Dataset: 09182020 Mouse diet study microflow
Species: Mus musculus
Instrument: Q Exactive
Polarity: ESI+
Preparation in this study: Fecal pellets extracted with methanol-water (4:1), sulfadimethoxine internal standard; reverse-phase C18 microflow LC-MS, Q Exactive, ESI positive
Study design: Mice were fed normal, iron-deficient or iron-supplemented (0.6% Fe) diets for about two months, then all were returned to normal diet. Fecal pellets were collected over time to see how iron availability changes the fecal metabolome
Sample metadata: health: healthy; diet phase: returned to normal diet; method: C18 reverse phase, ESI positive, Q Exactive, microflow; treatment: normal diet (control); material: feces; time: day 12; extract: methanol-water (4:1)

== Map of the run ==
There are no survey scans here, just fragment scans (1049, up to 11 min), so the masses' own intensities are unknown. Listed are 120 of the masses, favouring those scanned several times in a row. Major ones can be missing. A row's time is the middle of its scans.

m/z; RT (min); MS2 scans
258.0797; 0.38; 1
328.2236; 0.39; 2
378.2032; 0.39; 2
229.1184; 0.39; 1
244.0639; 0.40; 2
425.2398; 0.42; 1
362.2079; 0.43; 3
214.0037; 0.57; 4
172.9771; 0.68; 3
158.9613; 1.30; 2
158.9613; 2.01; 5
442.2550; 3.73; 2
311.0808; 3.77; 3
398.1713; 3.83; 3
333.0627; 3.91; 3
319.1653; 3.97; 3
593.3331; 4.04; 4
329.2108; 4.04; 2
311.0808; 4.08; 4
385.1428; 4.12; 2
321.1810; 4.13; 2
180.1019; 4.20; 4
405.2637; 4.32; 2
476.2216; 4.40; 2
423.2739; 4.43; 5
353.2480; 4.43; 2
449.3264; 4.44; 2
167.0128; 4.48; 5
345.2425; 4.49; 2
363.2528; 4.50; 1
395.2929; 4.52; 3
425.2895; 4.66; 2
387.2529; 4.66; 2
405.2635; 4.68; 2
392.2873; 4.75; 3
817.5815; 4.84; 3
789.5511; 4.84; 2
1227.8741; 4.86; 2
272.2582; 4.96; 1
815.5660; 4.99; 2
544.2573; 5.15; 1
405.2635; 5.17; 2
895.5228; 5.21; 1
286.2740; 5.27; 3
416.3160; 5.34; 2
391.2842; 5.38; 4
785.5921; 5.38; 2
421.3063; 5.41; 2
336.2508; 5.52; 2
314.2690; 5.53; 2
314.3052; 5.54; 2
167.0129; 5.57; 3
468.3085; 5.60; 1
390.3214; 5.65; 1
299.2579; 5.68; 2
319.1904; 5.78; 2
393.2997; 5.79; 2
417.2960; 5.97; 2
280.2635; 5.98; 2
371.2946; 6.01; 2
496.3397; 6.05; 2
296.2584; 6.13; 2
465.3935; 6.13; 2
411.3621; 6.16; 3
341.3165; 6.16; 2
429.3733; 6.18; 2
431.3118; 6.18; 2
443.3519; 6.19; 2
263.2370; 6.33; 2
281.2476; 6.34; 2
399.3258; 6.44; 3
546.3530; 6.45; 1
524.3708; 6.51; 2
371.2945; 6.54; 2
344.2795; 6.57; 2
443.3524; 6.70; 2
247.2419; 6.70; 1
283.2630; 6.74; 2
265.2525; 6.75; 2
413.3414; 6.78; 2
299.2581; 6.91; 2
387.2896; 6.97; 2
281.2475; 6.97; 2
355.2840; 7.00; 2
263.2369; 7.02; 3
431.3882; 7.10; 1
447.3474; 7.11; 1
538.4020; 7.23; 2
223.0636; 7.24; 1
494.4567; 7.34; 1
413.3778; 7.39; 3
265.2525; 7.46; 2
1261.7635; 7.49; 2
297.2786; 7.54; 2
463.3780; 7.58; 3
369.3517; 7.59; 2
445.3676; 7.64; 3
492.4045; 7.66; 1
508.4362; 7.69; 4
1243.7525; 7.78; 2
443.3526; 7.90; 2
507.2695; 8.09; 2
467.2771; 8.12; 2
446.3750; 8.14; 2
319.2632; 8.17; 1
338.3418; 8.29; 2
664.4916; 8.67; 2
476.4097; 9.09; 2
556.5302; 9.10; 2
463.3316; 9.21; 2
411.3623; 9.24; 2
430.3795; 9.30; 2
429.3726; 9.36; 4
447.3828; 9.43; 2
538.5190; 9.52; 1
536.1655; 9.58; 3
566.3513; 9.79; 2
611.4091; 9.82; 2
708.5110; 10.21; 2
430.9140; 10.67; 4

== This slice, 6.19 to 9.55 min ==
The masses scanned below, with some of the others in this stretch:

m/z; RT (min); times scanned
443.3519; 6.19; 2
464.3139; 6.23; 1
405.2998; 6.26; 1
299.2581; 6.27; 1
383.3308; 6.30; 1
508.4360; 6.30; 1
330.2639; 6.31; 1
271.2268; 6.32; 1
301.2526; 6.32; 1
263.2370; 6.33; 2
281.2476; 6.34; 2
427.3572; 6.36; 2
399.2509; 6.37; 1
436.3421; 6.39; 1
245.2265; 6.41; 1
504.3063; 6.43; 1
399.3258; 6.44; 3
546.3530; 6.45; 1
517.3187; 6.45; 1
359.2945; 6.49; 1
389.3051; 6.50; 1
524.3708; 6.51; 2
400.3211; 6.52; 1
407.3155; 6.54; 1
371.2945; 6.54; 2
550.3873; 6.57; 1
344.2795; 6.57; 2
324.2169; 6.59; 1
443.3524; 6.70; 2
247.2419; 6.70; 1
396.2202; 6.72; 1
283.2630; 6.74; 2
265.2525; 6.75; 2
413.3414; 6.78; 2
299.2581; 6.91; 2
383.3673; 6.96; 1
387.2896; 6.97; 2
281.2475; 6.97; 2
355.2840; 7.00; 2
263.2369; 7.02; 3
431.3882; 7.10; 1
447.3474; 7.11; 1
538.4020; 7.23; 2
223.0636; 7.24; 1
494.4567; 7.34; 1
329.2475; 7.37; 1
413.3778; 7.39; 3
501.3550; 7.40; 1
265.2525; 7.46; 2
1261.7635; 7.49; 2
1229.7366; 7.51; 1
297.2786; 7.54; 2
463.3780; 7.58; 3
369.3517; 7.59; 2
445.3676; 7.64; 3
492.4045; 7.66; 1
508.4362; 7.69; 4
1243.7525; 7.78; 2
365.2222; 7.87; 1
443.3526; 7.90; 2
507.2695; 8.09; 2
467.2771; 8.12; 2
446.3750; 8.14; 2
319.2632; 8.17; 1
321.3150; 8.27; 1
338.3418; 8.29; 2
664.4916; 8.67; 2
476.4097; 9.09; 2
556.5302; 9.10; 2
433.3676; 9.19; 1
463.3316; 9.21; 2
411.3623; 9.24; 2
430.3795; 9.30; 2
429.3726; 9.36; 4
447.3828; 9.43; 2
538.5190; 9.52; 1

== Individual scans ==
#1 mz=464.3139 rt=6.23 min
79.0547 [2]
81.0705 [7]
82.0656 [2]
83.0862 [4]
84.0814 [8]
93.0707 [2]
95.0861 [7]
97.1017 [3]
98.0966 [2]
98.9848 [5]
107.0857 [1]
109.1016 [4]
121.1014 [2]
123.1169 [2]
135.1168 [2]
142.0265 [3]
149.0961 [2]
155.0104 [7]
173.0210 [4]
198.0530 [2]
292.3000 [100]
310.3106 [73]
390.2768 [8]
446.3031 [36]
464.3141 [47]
Likely formula C23H46NO6P ([M+H]+, ion C23H47NO6P+). Likely class: Glycerophospholipids.
Ranked candidates for C23H46NO6P [M+H]+:
- CCCCCC=CCC=CCCCCCCCCNCCOP(=O)(O)OCC(O)CO (in silico) 0.13
- none of these 0.87
Fragment ions:
- 464.3141 C23H47NO6P+ precursor
- 446.3031 C23H45NO5P+ (loss of H2O)
- 390.2768 C20H41NO4P+ (loss of C3H6O2)
- 310.3106 C20H40NO+ (loss of C3H7O5P)
- 292.3000 C20H38N+ (loss of C3H9O6P)
- 155.0104 C3H8O5P+
- 109.1016 C8H13+
- 98.9848 H4O4P+
- 95.0861 C7H11+
- 84.0814 C5H10N+
- 81.0705 C6H9+

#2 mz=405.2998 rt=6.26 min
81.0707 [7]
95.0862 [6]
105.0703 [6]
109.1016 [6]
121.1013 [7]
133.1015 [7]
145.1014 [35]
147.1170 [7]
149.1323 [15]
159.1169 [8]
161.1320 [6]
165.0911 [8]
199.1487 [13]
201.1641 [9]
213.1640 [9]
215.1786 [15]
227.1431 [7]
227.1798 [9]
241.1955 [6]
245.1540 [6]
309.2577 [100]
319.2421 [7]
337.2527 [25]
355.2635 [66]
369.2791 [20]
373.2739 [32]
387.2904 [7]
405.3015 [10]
Neutral formula C25H40O4 ([M+H]+); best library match methyl (3alpha)-3-hydroxy-12-oxocholan-24-oate, SMILES O=C(CCC(C)C1CCC2C3CCC4CC(O)CCC4(C)C3CC(=O)C12C)OC. Class: Steroids and steroid derivatives.
Fragment ions:
- 405.3015 C25H41O4+ precursor
- 387.2904 C25H39O3+ (loss of H2O)
- 373.2739 C24H37O3+ (loss of CH4O)
- 369.2791 C25H37O2+ (loss of 2 H2O)
- 355.2635 C24H35O2+
- 337.2527 C24H33O+
- 319.2421 C24H31+
- 309.2577 C23H33+
- 245.1540 C16H21O2+ (loss of C9H20O2)
- 241.1955 C18H25+ (loss of C7H16O4)
- 227.1798 C17H23+ (loss of C8H18O4)
- 213.1640 C16H21+ (loss of C9H20O4)
- 201.1641 C15H21+
- 199.1487 C15H19+
- 161.1320 C12H17+
- 159.1169 C12H15+
- 149.1323 C11H17+
- 147.1170 C11H15+
- 145.1014 C11H13+
- 133.1015 C10H13+
- 121.1013 C9H13+
- 109.1016 C8H13+
- 105.0703 C8H9+
- 95.0862 C7H11+
- 81.0707 C6H9+

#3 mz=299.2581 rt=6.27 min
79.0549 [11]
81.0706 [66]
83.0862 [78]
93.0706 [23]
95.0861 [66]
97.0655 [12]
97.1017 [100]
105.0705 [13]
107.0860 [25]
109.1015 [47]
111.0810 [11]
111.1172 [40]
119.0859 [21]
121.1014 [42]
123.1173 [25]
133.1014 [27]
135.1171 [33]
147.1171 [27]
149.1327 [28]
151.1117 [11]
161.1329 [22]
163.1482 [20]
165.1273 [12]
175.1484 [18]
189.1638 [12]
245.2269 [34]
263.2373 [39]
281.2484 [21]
The ion is C18H35O3+.
Fragment ions:
- 281.2484 C18H33O2+ (loss of H2O)
- 263.2373 C18H31O+ (loss of 2 H2O)
- 245.2269 C18H29+ (loss of 3 H2O)
- 163.1482 C12H19+
- 161.1329 C12H17+
- 151.1117 C10H15O+
- 149.1327 C11H17+
- 147.1171 C11H15+
- 135.1171 C10H15+
- 133.1014 C10H13+
- 123.1173 C9H15+ (loss of C9H20O3)
- 121.1014 C9H13+
- 119.0859 C9H11+
- 111.1172 C8H15+ (loss of C10H20O3)
- 111.0810 C7H11O+ (loss of C11H24O2)
- 109.1015 C8H13+ (loss of C10H22O3)
- 107.0860 C8H11+
- 105.0705 C8H9+
- 97.1017 C7H13+
- 97.0655 C6H9O+
- 95.0861 C7H11+
- 93.0706 C7H9+
- 83.0862 C6H11+
- 81.0706 C6H9+
- 79.0549 C6H7+

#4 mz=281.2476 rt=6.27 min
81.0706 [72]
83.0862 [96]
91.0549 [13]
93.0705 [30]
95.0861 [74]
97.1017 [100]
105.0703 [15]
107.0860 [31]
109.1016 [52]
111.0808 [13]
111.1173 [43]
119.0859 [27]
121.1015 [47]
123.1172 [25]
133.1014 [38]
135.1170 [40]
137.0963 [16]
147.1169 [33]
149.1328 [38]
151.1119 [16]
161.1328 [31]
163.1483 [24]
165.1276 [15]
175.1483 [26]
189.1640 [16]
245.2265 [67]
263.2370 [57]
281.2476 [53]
The ion is C18H33O2+.
Fragment ions:
- 281.2476 C18H33O2+ precursor
- 263.2370 C18H31O+ (loss of H2O)
- 245.2265 C18H29+ (loss of 2 H2O)
- 165.1276 C11H17O+ (loss of C7H16O)
- 163.1483 C12H19+ (loss of C6H14O2)
- 151.1119 C10H15O+ (loss of C8H18O)
- 149.1328 C11H17+ (loss of C7H16O2)
- 147.1169 C11H15+
- 137.0963 C9H13O+ (loss of C9H20O)
- 135.1170 C10H15+ (loss of C8H18O2)
- 133.1014 C10H13+
- 123.1172 C9H15+ (loss of C9H18O2)
- 121.1015 C9H13+ (loss of C9H20O2)
- 119.0859 C9H11+
- 111.1173 C8H15+ (loss of C10H18O2)
- 111.0808 C7H11O+ (loss of C11H22O)
- 109.1016 C8H13+ (loss of C10H20O2)
- 107.0860 C8H11+ (loss of C10H22O2)
- 105.0703 C8H9+
- 97.1017 C7H13+ (loss of C11H20O2)
- 95.0861 C7H11+ (loss of C11H22O2)
- 93.0705 C7H9+ (loss of C11H24O2)
- 91.0549 C7H7+
- 83.0862 C6H11+ (loss of C12H22O2)
- 81.0706 C6H9+

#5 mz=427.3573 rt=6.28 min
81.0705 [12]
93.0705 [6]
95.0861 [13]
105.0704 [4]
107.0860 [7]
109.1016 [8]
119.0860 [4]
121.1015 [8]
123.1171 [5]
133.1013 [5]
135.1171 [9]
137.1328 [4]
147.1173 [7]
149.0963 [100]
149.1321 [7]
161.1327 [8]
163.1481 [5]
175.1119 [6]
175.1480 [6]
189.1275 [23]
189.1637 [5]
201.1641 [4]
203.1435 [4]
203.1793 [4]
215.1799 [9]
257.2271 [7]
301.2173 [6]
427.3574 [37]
The ion is C29H47O2+.
Fragment ions:
- 427.3574 C29H47O2+ precursor
- 301.2173 C20H29O2+ (loss of C9H18)
- 257.2271 C19H29+ (loss of C10H18O2)
- 215.1799 C16H23+
- 203.1435 C14H19O+
- 189.1637 C14H21+
- 189.1275 C13H17O+
- 175.1480 C13H19+
- 175.1119 C12H15O+
- 163.1481 C12H19+
- 161.1327 C12H17+
- 149.1321 C11H17+
- 149.0963 C10H13O+
- 147.1173 C11H15+
- 135.1171 C10H15+
- 133.1013 C10H13+
- 123.1171 C9H15+
- 121.1015 C9H13+
- 109.1016 C8H13+
- 107.0860 C8H11+
- 95.0861 C7H11+
- 93.0705 C7H9+
- 81.0705 C6H9+

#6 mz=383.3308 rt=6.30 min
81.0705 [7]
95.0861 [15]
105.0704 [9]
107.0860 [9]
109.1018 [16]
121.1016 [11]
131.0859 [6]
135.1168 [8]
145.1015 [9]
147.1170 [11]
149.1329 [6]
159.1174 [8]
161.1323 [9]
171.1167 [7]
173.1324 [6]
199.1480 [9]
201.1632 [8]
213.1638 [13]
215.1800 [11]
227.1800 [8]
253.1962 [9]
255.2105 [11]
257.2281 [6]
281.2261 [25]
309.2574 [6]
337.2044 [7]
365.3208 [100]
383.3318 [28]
The ion is C27H43O+. Likely class: Steroids and steroid derivatives.
Fragment ions:
- 383.3318 C27H43O+ precursor
- 365.3208 C27H41+ (loss of H2O)
- 309.2574 C23H33+ (loss of C4H10O)
- 281.2261 C21H29+ (loss of C6H14O)
- 255.2105 C19H27+ (loss of C8H16O)
- 253.1962 C19H25+ (loss of C8H18O)
- 227.1800 C17H23+ (loss of C10H20O)
- 215.1800 C16H23+ (loss of C11H20O)
- 213.1638 C16H21+ (loss of C11H22O)
- 201.1632 C15H21+ (loss of C12H22O)
- 199.1480 C15H19+ (loss of C12H24O)
- 173.1324 C13H17+
- 171.1167 C13H15+
- 161.1323 C12H17+
- 159.1174 C12H15+
- 149.1329 C11H17+
- 147.1170 C11H15+
- 145.1015 C11H13+
- 135.1168 C10H15+
- 131.0859 C10H11+
- 121.1016 C9H13+
- 109.1018 C8H13+
- 107.0860 C8H11+
- 105.0704 C8H9+
- 95.0861 C7H11+
- 81.0705 C6H9+

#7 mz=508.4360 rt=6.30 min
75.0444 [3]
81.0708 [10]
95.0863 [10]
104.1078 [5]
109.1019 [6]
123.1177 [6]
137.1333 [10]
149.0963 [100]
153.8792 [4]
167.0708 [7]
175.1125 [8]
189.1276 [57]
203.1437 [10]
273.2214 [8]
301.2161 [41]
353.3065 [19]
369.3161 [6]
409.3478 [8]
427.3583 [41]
Tentative composition C31H58NO4+.
Fragment ions:
- 427.3583 C29H47O2+
- 409.3478 C29H45O+
- 353.3065 C22H41O3+ (loss of C9H17NO)
- 273.2214 C19H29O+
- 203.1437 C14H19O+
- 189.1276 C13H17O+
- 175.1125 C12H15O+
- 167.0708 C9H11O3+
- 149.0963 C10H13O+
- 137.1333 C10H17+
- 123.1177 C9H15+
- 109.1019 C8H13+
- 95.0863 C7H11+
- 81.0708 C6H9+

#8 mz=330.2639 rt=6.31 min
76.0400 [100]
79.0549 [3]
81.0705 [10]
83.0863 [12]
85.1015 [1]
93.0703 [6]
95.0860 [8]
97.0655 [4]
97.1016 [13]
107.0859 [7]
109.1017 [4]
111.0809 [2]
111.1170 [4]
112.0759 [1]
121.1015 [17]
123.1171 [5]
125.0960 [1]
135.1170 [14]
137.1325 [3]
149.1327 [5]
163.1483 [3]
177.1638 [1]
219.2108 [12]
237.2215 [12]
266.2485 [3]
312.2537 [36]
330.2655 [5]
Putatively 3-hydroxyhexadecanoyl glycine (C18H35NO4, [M+H]+): CCCCCCCCCCCCCC(O)CC(=O)NCC(=O)O The spectrum does not place double bonds or branches. Belongs to Carboxylic acids and derivatives.
Fragment ions:
- 330.2655 C18H36NO4+ precursor
- 312.2537 C18H34NO3+ (loss of H2O)
- 266.2485 C17H32NO+ (loss of CH2O2 + H2O)
- 237.2215 C16H29O+ (loss of C2H7NO3)
- 219.2108 C16H27+
- 163.1483 C12H19+
- 149.1327 C11H17+
- 137.1325 C10H17+ (loss of C8H19NO4)
- 135.1170 C10H15+
- 123.1171 C9H15+
- 121.1015 C9H13+
- 112.0759 C6H10NO+
- 111.1170 C8H15+
- 111.0809 C7H11O+
- 109.1017 C8H13+
- 107.0859 C8H11+
- 97.1016 C7H13+
- 97.0655 C6H9O+
- 95.0860 C7H11+
- 93.0703 C7H9+
- 85.1015 C6H13+
- 83.0863 C6H11+
- 81.0705 C6H9+
- 79.0549 C6H7+
- 76.0400 C2H6NO2+

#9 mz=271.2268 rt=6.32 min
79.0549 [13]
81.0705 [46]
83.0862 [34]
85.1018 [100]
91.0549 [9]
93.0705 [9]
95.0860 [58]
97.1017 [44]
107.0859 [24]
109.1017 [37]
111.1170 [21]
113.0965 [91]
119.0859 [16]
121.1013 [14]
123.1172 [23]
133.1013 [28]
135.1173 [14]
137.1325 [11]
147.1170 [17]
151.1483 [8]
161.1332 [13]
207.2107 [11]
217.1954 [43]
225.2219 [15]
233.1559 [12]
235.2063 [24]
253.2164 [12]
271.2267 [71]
Likely formula C16H30O3 ([M+H]+, ion C16H31O3+).
Fragment ions:
- 271.2267 C16H31O3+ precursor
- 253.2164 C16H29O2+ (loss of H2O)
- 235.2063 C16H27O+ (loss of 2 H2O)
- 225.2219 C15H29O+ (loss of CH2O2)
- 217.1954 C16H25+ (loss of 3 H2O)
- 207.2107 C15H27+ (loss of CH2O2 + H2O)
- 151.1483 C11H19+ (loss of C5H12O3)
- 147.1170 C11H15+
- 137.1325 C10H17+ (loss of C6H14O3)
- 135.1173 C10H15+
- 133.1013 C10H13+
- 123.1172 C9H15+ (loss of C7H16O3)
- 121.1013 C9H13+
- 119.0859 C9H11+
- 113.0965 C7H13O+ (loss of C9H18O2)
- 111.1170 C8H15+ (loss of C8H16O3)
- 109.1017 C8H13+ (loss of C8H18O3)
- 107.0859 C8H11+
- 97.1017 C7H13+ (loss of C9H18O3)
- 95.0860 C7H11+ (loss of C9H20O3)
- 93.0705 C7H9+
- 91.0549 C7H7+
- 85.1018 C6H13+ (loss of C10H18O3)
- 83.0862 C6H11+ (loss of C10H20O3)
- 81.0705 C6H9+ (loss of C10H22O3)
- 79.0549 C6H7+

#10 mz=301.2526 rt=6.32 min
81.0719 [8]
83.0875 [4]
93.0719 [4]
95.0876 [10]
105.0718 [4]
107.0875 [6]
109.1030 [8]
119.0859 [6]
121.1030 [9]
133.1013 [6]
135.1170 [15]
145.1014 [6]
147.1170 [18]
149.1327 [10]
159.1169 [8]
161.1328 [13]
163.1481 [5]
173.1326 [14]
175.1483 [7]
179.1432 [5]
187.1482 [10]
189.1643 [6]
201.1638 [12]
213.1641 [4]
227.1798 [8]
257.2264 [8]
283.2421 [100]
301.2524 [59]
The ion is C21H33O+. Likely class: Steroids and steroid derivatives.
Fragment ions:
- 301.2524 C21H33O+ precursor
- 283.2421 C21H31+ (loss of H2O)
- 257.2264 C19H29+ (loss of C2H4O)
- 227.1798 C17H23+ (loss of C4H10O)
- 201.1638 C15H21+ (loss of C6H12O)
- 189.1643 C14H21+ (loss of C7H12O)
- 187.1482 C14H19+ (loss of C7H14O)
- 179.1432 C12H19O+ (loss of C9H14)
- 175.1483 C13H19+ (loss of C8H14O)
- 173.1326 C13H17+ (loss of C8H16O)
- 163.1481 C12H19+ (loss of C9H14O)
- 161.1328 C12H17+ (loss of C9H16O)
- 159.1169 C12H15+ (loss of C9H18O)
- 149.1327 C11H17+ (loss of C10H16O)
- 147.1170 C11H15+ (loss of C10H18O)
- 145.1014 C11H13+ (loss of C10H20O)
- 135.1170 C10H15+ (loss of C11H18O)
- 133.1013 C10H13+ (loss of C11H20O)
- 119.0859 C9H11+ (loss of C12H22O)

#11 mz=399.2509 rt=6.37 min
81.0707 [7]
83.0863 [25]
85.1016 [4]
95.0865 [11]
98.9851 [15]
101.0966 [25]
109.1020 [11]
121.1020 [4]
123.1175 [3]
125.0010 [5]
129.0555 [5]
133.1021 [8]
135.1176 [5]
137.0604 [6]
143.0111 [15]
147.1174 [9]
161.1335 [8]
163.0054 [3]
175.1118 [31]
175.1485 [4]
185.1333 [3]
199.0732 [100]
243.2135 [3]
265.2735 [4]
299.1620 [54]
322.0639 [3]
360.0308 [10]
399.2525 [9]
Tentative: Tri(butoxyethyl)phosphate (C18H39O7P, [M+H]+), CCCCOCCOP(=O)(OCCOCCCC)OCCOCCCC, or a close isomer. Class: Organic phosphoric acids and derivatives.
Fragment ions:
- 399.2525 C18H40O7P+ precursor
- 299.1620 C12H28O6P+ (loss of C6H12O)
- 199.0732 C6H16O5P+
- 143.0111 C2H8O5P+
- 125.0010 C2H6O4P+
- 101.0966 C6H13O+
- 98.9851 H4O4P+
- 83.0863 C6H11+

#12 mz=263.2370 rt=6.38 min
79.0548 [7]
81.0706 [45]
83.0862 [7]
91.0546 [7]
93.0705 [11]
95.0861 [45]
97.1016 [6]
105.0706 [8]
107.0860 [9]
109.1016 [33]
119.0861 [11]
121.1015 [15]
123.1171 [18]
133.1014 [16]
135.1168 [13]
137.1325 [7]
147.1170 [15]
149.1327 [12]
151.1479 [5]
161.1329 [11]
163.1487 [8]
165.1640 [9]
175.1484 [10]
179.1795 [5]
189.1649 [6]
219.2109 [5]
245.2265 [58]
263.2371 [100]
The ion is C18H31O+. Likely class: Fatty Acyls.
Fragment ions:
- 263.2371 C18H31O+ precursor
- 245.2265 C18H29+ (loss of H2O)
- 219.2109 C16H27+ (loss of C2H4O)
- 189.1649 C14H21+ (loss of C4H10O)
- 179.1795 C13H23+ (loss of C5H8O)
- 175.1484 C13H19+ (loss of C5H12O)
- 165.1640 C12H21+ (loss of C6H10O)
- 163.1487 C12H19+ (loss of C6H12O)
- 161.1329 C12H17+ (loss of C6H14O)
- 151.1479 C11H19+ (loss of C7H12O)
- 149.1327 C11H17+ (loss of C7H14O)
- 147.1170 C11H15+ (loss of C7H16O)
- 137.1325 C10H17+ (loss of C8H14O)
- 135.1168 C10H15+ (loss of C8H16O)
- 133.1014 C10H13+ (loss of C8H18O)
- 123.1171 C9H15+ (loss of C9H16O)
- 121.1015 C9H13+ (loss of C9H18O)
- 119.0861 C9H11+ (loss of C9H20O)
- 109.1016 C8H13+ (loss of C10H18O)
- 107.0860 C8H11+ (loss of C10H20O)
- 105.0706 C8H9+ (loss of C10H22O)
- 97.1016 C7H13+ (loss of C11H18O)
- 95.0861 C7H11+ (loss of C11H20O)
- 93.0705 C7H9+ (loss of C11H22O)
- 91.0546 C7H7+ (loss of C11H24O)
- 83.0862 C6H11+ (loss of C12H20O)
- 81.0706 C6H9+ (loss of C12H22O)
- 79.0548 C6H7+ (loss of C12H24O)

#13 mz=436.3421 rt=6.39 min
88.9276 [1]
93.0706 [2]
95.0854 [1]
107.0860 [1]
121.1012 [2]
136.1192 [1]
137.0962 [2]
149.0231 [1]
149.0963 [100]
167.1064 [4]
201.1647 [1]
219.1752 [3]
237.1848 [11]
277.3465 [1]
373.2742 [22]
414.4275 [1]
The ion is C26H46NO4+.
Fragment ions:
- 373.2742 C24H37O3+
- 237.1848 C15H25O2+ (loss of C11H21NO2)
- 167.1064 C10H15O2+
- 149.0963 C10H13O+

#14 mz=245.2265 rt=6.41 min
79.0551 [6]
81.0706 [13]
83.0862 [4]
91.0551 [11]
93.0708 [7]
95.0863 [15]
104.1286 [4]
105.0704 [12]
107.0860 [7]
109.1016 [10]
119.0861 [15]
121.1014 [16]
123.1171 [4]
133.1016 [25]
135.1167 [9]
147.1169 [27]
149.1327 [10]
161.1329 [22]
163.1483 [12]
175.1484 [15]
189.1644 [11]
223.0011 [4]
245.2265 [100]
The ion is C18H29+.
Fragment ions:
- 245.2265 C18H29+ precursor
- 189.1644 C14H21+ (loss of C4H8)
- 175.1484 C13H19+ (loss of C5H10)
- 163.1483 C12H19+ (loss of C6H10)
- 161.1329 C12H17+ (loss of C6H12)
- 149.1327 C11H17+ (loss of C7H12)
- 147.1169 C11H15+ (loss of C7H14)
- 135.1167 C10H15+ (loss of C8H14)
- 133.1016 C10H13+ (loss of C8H16)
- 123.1171 C9H15+ (loss of C9H14)
- 121.1014 C9H13+ (loss of C9H16)
- 119.0861 C9H11+ (loss of C9H18)
- 109.1016 C8H13+ (loss of C10H16)
- 107.0860 C8H11+ (loss of C10H18)
- 105.0704 C8H9+ (loss of C10H20)
- 95.0863 C7H11+ (loss of C11H18)
- 93.0708 C7H9+ (loss of C11H20)
- 91.0551 C7H7+ (loss of C11H22)
- 83.0862 C6H11+ (loss of C12H18)
- 81.0706 C6H9+ (loss of C12H20)
- 79.0551 C6H7+ (loss of C12H22)

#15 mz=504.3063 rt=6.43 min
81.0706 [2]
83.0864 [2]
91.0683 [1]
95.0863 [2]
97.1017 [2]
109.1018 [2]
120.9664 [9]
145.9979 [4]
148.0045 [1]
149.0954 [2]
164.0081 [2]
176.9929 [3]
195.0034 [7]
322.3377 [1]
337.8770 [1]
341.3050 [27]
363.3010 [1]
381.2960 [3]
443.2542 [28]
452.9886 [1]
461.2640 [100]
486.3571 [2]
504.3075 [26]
C23H48NO7P, seen as [M+Na]+: LPE 18:0. Branching and the place of the chain on the backbone are not determined.
Fragment ions:
- 504.3075 C23H48NNaO7P+ precursor
- 461.2640 C21H43NaO7P+ (loss of C2H5N)
- 443.2542 C21H41NaO6P+ (loss of C2H7NO)
- 341.3050 C21H41O3+ (loss of C2H7NNaO4P)
- 195.0034 C3H9NaO6P+
- 176.9929 C3H7NaO5P+
- 164.0081 C2H8NNaO4P+
- 145.9979 C2H6NNaO3P+

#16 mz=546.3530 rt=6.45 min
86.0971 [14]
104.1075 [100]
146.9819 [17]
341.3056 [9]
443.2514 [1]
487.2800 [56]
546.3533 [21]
Lipid LPC 18:0 (C26H54NO7P, [M+Na]+), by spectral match. The spectrum gives chain length, not branching or attachment site.
Fragment ions:
- 546.3533 C26H54NNaO7P+ precursor
- 487.2800 C23H45NaO7P+ (loss of C3H9N)
- 341.3056 C21H41O3+
- 146.9819 C2H5NaO4P+
- 104.1075 C5H14NO+
- 86.0971 C5H12N+

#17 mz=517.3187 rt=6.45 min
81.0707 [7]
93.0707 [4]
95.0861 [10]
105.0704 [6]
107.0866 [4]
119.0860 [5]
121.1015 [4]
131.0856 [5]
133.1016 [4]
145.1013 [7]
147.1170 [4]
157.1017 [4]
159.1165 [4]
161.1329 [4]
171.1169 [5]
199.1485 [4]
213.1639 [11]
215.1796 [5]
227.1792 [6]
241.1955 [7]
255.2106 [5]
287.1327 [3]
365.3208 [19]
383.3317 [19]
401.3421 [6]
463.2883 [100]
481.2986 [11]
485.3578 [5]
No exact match. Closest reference: 5beta-Cholestane-3alpha,7alpha,12alpha,26-tetrol, CC(CO)CCCC(C)C1CCC2C3C(O)CC4CC(O)CCC4(C)C3CC(O)C12C ([M+H]+ 437.3625), shifted by +79.9568 (+O3S). That gives C27H48O7S ([M+H]+). The link is tentative.
Fragment ions:
- 481.2986 C27H45O5S+ (loss of 2 H2O)
- 463.2883 C27H43O4S+ (loss of 3 H2O)
- 255.2106 C19H27+
- 241.1955 C18H25+
- 227.1792 C17H23+
- 215.1796 C16H23+
- 213.1639 C16H21+
- 199.1485 C15H19+
- 171.1169 C13H15+
- 161.1329 C12H17+
- 159.1165 C12H15+
- 157.1017 C12H13+
- 147.1170 C11H15+
- 145.1013 C11H13+
- 133.1016 C10H13+
- 131.0856 C10H11+
- 121.1015 C9H13+
- 119.0860 C9H11+
- 107.0866 C8H11+
- 105.0704 C8H9+
- 95.0861 C7H11+

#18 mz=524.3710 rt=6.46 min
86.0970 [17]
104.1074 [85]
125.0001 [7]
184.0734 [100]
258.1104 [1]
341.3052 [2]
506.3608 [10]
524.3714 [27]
Elutes with scan 16, and the two masses fit one molecule, C26H54NO7P, as [M+Na]+ there and [M+H]+ here. Fragments are those of a lysophosphatidylcholine. Mass fits LPC 18:0, C26H54NO7P, as [M+H]+.
Fragment ions:
- 524.3714 C26H55NO7P+ precursor
- 506.3608 C26H53NO6P+ (loss of H2O)
- 184.0734 C5H15NO4P+
- 125.0001 C2H6O4P+
- 104.1074 C5H14NO+
- 86.0970 C5H12N+

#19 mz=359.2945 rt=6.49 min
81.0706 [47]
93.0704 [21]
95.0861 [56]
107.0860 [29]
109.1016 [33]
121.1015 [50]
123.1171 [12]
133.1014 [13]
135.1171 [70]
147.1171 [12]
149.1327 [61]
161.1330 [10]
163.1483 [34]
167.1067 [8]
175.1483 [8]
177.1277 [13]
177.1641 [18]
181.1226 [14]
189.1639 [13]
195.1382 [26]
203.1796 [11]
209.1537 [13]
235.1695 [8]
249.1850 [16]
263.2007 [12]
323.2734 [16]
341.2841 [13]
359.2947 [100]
The ion is C24H39O2+.
Fragment ions:
- 359.2947 C24H39O2+ precursor
- 341.2841 C24H37O+ (loss of H2O)
- 323.2734 C24H35+ (loss of 2 H2O)
- 263.2007 C17H27O2+ (loss of C7H12)
- 249.1850 C16H25O2+ (loss of C8H14)
- 235.1695 C15H23O2+ (loss of C9H16)
- 209.1537 C13H21O2+ (loss of C11H18)
- 203.1796 C15H23+ (loss of C9H16O2)
- 195.1382 C12H19O2+ (loss of C12H20)
- 189.1639 C14H21+ (loss of C10H18O2)
- 181.1226 C11H17O2+ (loss of C13H22)
- 177.1641 C13H21+ (loss of C11H18O2)
- 177.1277 C12H17O+ (loss of C12H22O)
- 175.1483 C13H19+ (loss of C11H20O2)
- 167.1067 C10H15O2+ (loss of C14H24)
- 163.1483 C12H19+ (loss of C12H20O2)
- 161.1330 C12H17+ (loss of C12H22O2)
- 149.1327 C11H17+
- 147.1171 C11H15+
- 135.1171 C10H15+
- 133.1014 C10H13+
- 123.1171 C9H15+
- 121.1015 C9H13+
- 109.1016 C8H13+
- 107.0860 C8H11+
- 95.0861 C7H11+
- 93.0704 C7H9+
- 81.0706 C6H9+

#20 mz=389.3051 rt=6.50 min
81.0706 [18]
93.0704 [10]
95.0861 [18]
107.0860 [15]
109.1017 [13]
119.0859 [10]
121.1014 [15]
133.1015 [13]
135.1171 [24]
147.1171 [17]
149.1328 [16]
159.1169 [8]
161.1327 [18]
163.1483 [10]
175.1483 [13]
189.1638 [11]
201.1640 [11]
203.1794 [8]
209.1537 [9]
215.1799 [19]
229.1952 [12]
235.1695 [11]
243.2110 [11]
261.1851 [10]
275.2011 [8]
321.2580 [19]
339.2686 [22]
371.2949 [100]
The ion is C25H41O3+. Likely class: Steroids and steroid derivatives.
Ranked candidates for C25H42O4 [M+H-H2O]+:
- Methyl Deoxycholate, COC(=O)CCC(C)C1CCC2C3CCC4CC(O)CCC4(C)C3CC(O)C12C 0.23
- COC1CCC2(C)C(CCC3C2CC(O)C2(C)C(C(C)CCC(=O)O)CCC32)C1 0.03
- none of these 0.74
Fragment ions:
- 371.2949 C25H39O2+ (loss of H2O)
- 339.2686 C24H35O+
- 321.2580 C24H33+
- 275.2011 C18H27O2+ (loss of C7H14O)
- 261.1851 C17H25O2+ (loss of C8H16O)
- 243.2110 C18H27+ (loss of C7H14O3)
- 235.1695 C15H23O2+ (loss of C10H18O)
- 229.1952 C17H25+ (loss of C8H16O3)
- 215.1799 C16H23+ (loss of C9H18O3)
- 209.1537 C13H21O2+ (loss of C12H20O)
- 203.1794 C15H23+ (loss of C10H18O3)
- 201.1640 C15H21+ (loss of C10H20O3)
- 189.1638 C14H21+
- 175.1483 C13H19+
- 163.1483 C12H19+
- 161.1327 C12H17+
- 159.1169 C12H15+
- 149.1328 C11H17+
- 147.1171 C11H15+
- 135.1171 C10H15+
- 133.1015 C10H13+
- 121.1014 C9H13+
- 119.0859 C9H11+
- 109.1017 C8H13+
- 107.0860 C8H11+
- 95.0861 C7H11+
- 93.0704 C7H9+
- 81.0706 C6H9+

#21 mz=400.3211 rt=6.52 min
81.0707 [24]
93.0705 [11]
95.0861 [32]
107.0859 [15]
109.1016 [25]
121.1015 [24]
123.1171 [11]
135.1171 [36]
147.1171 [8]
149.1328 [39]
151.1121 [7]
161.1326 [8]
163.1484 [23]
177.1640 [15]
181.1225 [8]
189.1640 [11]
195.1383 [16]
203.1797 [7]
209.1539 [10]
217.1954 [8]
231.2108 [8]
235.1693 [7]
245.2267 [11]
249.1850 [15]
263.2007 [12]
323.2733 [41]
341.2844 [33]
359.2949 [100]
The ion is C26H42NO2+. Likely class: Steroids and steroid derivatives.
Fragment ions:
- 359.2949 C24H39O2+ (loss of C2H3N)
- 341.2844 C24H37O+ (loss of C2H5NO)
- 323.2733 C24H35+ (loss of C2H7NO2)
- 263.2007 C17H27O2+ (loss of C9H15N)
- 249.1850 C16H25O2+ (loss of C10H17N)
- 245.2267 C18H29+ (loss of C8H13NO2)
- 235.1693 C15H23O2+ (loss of C11H19N)
- 231.2108 C17H27+ (loss of C9H15NO2)
- 217.1954 C16H25+ (loss of C10H17NO2)
- 209.1539 C13H21O2+ (loss of C13H21N)
- 203.1797 C15H23+ (loss of C11H19NO2)
- 195.1383 C12H19O2+
- 189.1640 C14H21+
- 181.1225 C11H17O2+
- 177.1640 C13H21+
- 163.1484 C12H19+
- 161.1326 C12H17+
- 151.1121 C10H15O+
- 149.1328 C11H17+
- 147.1171 C11H15+
- 135.1171 C10H15+
- 123.1171 C9H15+
- 121.1015 C9H13+
- 109.1016 C8H13+
- 107.0859 C8H11+
- 95.0861 C7H11+
- 93.0705 C7H9+
- 81.0707 C6H9+

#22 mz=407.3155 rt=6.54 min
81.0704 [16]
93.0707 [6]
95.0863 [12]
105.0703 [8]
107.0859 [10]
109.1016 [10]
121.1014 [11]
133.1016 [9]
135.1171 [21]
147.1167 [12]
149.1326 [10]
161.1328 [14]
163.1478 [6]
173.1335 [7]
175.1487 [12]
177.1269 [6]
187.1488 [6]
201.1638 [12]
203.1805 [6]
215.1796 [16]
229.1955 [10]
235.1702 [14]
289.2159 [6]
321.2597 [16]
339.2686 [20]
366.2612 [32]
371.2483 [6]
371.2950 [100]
[M+H]+ of C25H42O4; probably Methyl Deoxycholate, COC(=O)CCC(C)C1CCC2C3CCC4CC(O)CCC4(C)C3CC(O)C12C or a near isomer. Likely class: Steroids and steroid derivatives.
Ranked candidates for C25H42O4 [M+H]+:
- Methyl Deoxycholate, COC(=O)CCC(C)C1CCC2C3CCC4CC(O)CCC4(C)C3CC(O)C12C 0.43
- COC(=O)CCC(C)C1CCC2C3C(O)CC4CC(O)CCC4(C)C3CCC12C 0.14
- COC(=O)CCC(C)C1CCC2C3CC(O)C4CC(O)CCC4(C)C3CCC12C 0.05
- COC(=O)CCC(C)C1CCC2C3CCC4CC(O)CC(O)C4(C)C3CCC12C 0.04
- COC(=O)CCC(C)C1CCC2C3C(O)CC4CCCCC4(C)C3CC(O)C12C 0.04
- none of these 0.30
Fragment ions:
- 371.2950 C25H39O2+ (loss of 2 H2O)
- 339.2686 C24H35O+
- 289.2159 C19H29O2+ (loss of C6H14O2)
- 235.1702 C15H23O2+ (loss of C10H20O2)
- 229.1955 C17H25+ (loss of C8H18O4)
- 215.1796 C16H23+ (loss of C9H20O4)
- 203.1805 C15H23+
- 201.1638 C15H21+
- 187.1488 C14H19+
- 177.1269 C12H17O+
- 175.1487 C13H19+
- 173.1335 C13H17+
- 163.1478 C12H19+
- 161.1328 C12H17+
- 149.1326 C11H17+
- 147.1167 C11H15+
- 135.1171 C10H15+
- 133.1016 C10H13+
- 121.1014 C9H13+
- 109.1016 C8H13+
- 107.0859 C8H11+
- 105.0703 C8H9+
- 95.0863 C7H11+
- 93.0707 C7H9+
- 81.0704 C6H9+

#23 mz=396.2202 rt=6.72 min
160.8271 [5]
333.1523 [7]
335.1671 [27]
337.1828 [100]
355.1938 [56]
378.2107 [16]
Precursor ion composition C21H34NO4S+; no structure assigned.
Fragment ions:
- 378.2107 C21H32NO3S+ (loss of H2O)
- 355.1938 C19H31O4S+ (loss of C2H3N)
- 337.1828 C19H29O3S+ (loss of C2H5NO)
- 335.1671 C19H27O3S+ (loss of C2H7NO)
- 333.1523 C19H25O3S+

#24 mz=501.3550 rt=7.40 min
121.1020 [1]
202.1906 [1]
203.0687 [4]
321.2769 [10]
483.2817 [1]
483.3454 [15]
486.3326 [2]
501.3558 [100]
Likely formula C29H50O5 ([M+Na]+, ion C29H50NaO5+). Likely class: Prenol lipids.
Fragment ions:
- 501.3558 C29H50NaO5+ precursor
- 486.3326 C28H47NaO5+•
- 483.3454 C29H48NaO4+ (loss of H2O)
- 321.2769 C19H38NaO2+ (loss of C10H12O3)
- 203.0687 C10H12NaO3+
- 121.1020 C9H13+

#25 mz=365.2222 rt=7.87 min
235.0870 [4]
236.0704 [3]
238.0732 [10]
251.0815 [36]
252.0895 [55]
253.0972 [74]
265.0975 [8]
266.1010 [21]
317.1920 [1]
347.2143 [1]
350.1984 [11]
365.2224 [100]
Likely formula C23H28N2O2 ([M+H]+, ion C23H29N2O2+). Likely class: Anthracenes.
Ranked candidates for C23H28N2O2 [M+H]+:
- 1-(methylamino)-4-(octylamino)anthracene-9,10-dione, CCCCCCCCNc1ccc(NC)c2c1C(=O)c1ccccc1C2=O 0.47
- 1-(2-ethylhexylamino)-4-(methylamino)anthracene-9,10-dione, CCCCC(CC)CNc1ccc(NC)c2c1C(=O)c1ccccc1C2=O 0.18
- none of these 0.35
Fragment ions:
- 365.2224 C23H29N2O2+ precursor
- 350.1984 C22H26N2O2+•
- 265.0975 C16H13N2O2+ (loss of C7H16)
- 253.0972 C15H13N2O2+ (loss of C8H16)
- 252.0895 C15H12N2O2+•
- 251.0815 C15H11N2O2+ (loss of C8H18)
- 238.0732 C14H10N2O2+•
- 236.0704 C15H10NO2+ (loss of C8H19N)
- 235.0870 C15H11N2O+ (loss of C8H18O)

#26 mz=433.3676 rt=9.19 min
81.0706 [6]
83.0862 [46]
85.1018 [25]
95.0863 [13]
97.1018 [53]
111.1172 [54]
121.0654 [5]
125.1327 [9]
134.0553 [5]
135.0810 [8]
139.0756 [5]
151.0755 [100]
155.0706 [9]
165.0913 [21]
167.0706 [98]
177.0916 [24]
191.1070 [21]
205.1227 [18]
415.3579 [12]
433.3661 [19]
The ion is C28H49O3+. Likely class: Prenol lipids.
Ranked candidates for C28H48O3 [M+H]+:
- Cc1c(C)c2c(c(O)c1O)CCC(C)(CCCC(C)CCCC(C)CCCC(C)C)O2 0.24
- CC1=C(C)C2(O)OC(C)(CCCC(C)CCCC(C)CCCC(C)C)CCC2=CC1=O 0.12
- Cc1cc(O)c(CO)c2c1OC(C)(CCCC(C)CCCC(C)CCCC(C)C)CC2 0.09
- beta-Tocopheryl quinone, CC1=CC(=O)C(C)=C(CCC(C)(O)CCCC(C)CCCC(C)CCCC(C)C)C1=O 0.04
- COc1cc2c(c(C)c1O)OC(C)(CCCC(C)CCCC(C)CCCC(C)C)CC2 0.03
- none of these 0.48
Fragment ions:
- 433.3661 C28H49O3+ precursor
- 415.3579 C28H47O2+ (loss of H2O)
- 205.1227 C13H17O2+
- 191.1070 C12H15O2+
- 177.0916 C11H13O2+
- 167.0706 C9H11O3+
- 165.0913 C10H13O2+
- 155.0706 C8H11O3+
- 151.0755 C9H11O2+
- 139.0756 C8H11O2+
- 135.0810 C9H11O+
- 125.1327 C9H17+
- 121.0654 C8H9O+
- 111.1172 C8H15+
- 97.1018 C7H13+
- 95.0863 C7H11+
- 85.1018 C6H13+
- 83.0862 C6H11+
- 81.0706 C6H9+

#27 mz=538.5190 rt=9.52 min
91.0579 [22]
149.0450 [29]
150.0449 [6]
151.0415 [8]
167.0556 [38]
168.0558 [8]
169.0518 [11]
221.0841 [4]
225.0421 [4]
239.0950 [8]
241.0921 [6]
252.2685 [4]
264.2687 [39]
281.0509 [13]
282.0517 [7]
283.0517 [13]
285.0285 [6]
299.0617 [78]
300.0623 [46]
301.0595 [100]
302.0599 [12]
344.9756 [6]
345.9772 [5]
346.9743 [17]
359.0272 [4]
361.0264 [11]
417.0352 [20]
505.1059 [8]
Level 3: Cer 18:1;O2/16:0 | C34H67NO3 | [M+H]+.
Fragment ions:
- 264.2687 C18H34N+
- 252.2685 C17H34N+

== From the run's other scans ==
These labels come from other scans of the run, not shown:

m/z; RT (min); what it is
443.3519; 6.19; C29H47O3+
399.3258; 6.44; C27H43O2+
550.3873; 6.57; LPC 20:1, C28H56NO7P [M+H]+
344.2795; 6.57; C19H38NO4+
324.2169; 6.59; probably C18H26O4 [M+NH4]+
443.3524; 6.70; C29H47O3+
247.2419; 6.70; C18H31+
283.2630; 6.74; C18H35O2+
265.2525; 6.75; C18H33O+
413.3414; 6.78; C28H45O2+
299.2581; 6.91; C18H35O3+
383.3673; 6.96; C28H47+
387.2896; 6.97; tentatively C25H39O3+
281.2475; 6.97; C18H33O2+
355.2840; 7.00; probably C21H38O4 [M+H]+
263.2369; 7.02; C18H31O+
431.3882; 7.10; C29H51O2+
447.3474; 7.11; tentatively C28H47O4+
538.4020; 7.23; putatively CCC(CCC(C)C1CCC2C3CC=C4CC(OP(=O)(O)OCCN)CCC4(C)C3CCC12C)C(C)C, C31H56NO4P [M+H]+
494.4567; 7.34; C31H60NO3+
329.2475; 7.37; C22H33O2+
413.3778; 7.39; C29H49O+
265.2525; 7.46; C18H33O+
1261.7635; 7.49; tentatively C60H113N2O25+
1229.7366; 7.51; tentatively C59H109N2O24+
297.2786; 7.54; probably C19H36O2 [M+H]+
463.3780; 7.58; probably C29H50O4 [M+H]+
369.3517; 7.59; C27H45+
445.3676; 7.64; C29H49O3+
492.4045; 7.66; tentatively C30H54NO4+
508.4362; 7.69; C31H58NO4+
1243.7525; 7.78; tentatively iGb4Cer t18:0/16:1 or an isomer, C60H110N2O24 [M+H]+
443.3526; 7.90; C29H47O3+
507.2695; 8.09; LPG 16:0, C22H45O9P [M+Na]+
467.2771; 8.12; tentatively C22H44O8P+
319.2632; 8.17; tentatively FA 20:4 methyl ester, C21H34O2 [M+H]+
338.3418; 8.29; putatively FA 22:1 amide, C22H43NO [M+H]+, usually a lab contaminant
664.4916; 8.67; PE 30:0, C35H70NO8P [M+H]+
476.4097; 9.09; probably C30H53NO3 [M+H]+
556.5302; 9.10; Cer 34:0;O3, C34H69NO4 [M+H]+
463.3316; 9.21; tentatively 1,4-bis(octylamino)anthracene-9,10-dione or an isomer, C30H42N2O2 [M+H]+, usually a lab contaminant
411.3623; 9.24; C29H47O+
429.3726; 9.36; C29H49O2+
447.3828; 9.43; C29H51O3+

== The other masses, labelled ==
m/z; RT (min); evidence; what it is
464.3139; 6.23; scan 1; probably C23H46NO6P [M+H]+
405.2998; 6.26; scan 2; putatively methyl (3alpha)-3-hydroxy-12-oxocholan-24-oate, C25H40O4 [M+H]+
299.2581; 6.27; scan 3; C18H35O3+
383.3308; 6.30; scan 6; C27H43O+
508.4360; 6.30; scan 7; tentatively C31H58NO4+
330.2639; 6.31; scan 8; putatively 3-hydroxyhexadecanoyl glycine or an isomer, C18H35NO4 [M+H]+
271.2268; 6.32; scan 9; probably C16H30O3 [M+H]+
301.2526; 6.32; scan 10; C21H33O+
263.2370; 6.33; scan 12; C18H31O+
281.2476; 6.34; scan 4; C18H33O2+
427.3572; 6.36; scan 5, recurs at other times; C29H47O2+ (perhaps background, or a peak's tail)
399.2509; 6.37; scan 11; tentatively Tri(butoxyethyl)phosphate or an isomer, C18H39O7P [M+H]+, usually a lab contaminant
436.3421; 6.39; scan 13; C26H46NO4+
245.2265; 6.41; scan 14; C18H29+
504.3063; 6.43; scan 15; putatively LPE 18:0, C23H48NO7P [M+Na]+
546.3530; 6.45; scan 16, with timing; probably [M+Na]+ of the molecule that gives 524.3708 (LPC 18:0)
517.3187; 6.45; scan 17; probably C27H48O7S [M+H]+
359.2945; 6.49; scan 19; C24H39O2+
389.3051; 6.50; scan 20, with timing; probably [M+H-H2O]+ of the molecule that gives 407.3155 (likely Methyl Deoxycholate or an isomer)
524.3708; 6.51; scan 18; LPC 18:0, C26H54NO7P [M+H]+
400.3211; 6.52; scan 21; C26H42NO2+
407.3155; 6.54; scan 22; likely Methyl Deoxycholate or an isomer, C25H42O4 [M+H]+
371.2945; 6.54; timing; probably [M+H-2H2O]+ of the molecule that gives 407.3155 (likely Methyl Deoxycholate or an isomer)
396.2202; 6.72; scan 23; C21H34NO4S+
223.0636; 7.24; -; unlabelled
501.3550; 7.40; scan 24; probably C29H50O5 [M+Na]+
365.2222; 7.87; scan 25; probably C23H28N2O2 [M+H]+
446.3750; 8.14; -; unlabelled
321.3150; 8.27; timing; probably [M+H-NH3]+ of the molecule that gives 338.3418 (putatively FA 22:1 amide), usually a lab contaminant
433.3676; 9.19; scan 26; C28H49O3+
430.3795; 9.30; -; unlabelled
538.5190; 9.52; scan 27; Cer 18:1;O2/16:0, C34H67NO3 [M+H]+

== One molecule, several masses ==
- At 6.51 min, 2 masses probably come from one molecule, LPC 18:0 (C26H54NO7P): 524.3708 [M+H]+ and 546.3530 [M+Na]+.
- At 6.54 min, 3 masses probably come from one molecule, likely Methyl Deoxycholate or an isomer (C25H42O4): 407.3155 [M+H]+, 389.3051 [M+H-H2O]+ and 371.2945 [M+H-2H2O]+.
- At 8.29 min, 2 masses probably come from one molecule, putatively FA 22:1 amide (C22H43NO), usually a lab contaminant: 338.3418 [M+H]+ and 321.3150 [M+H-NH3]+.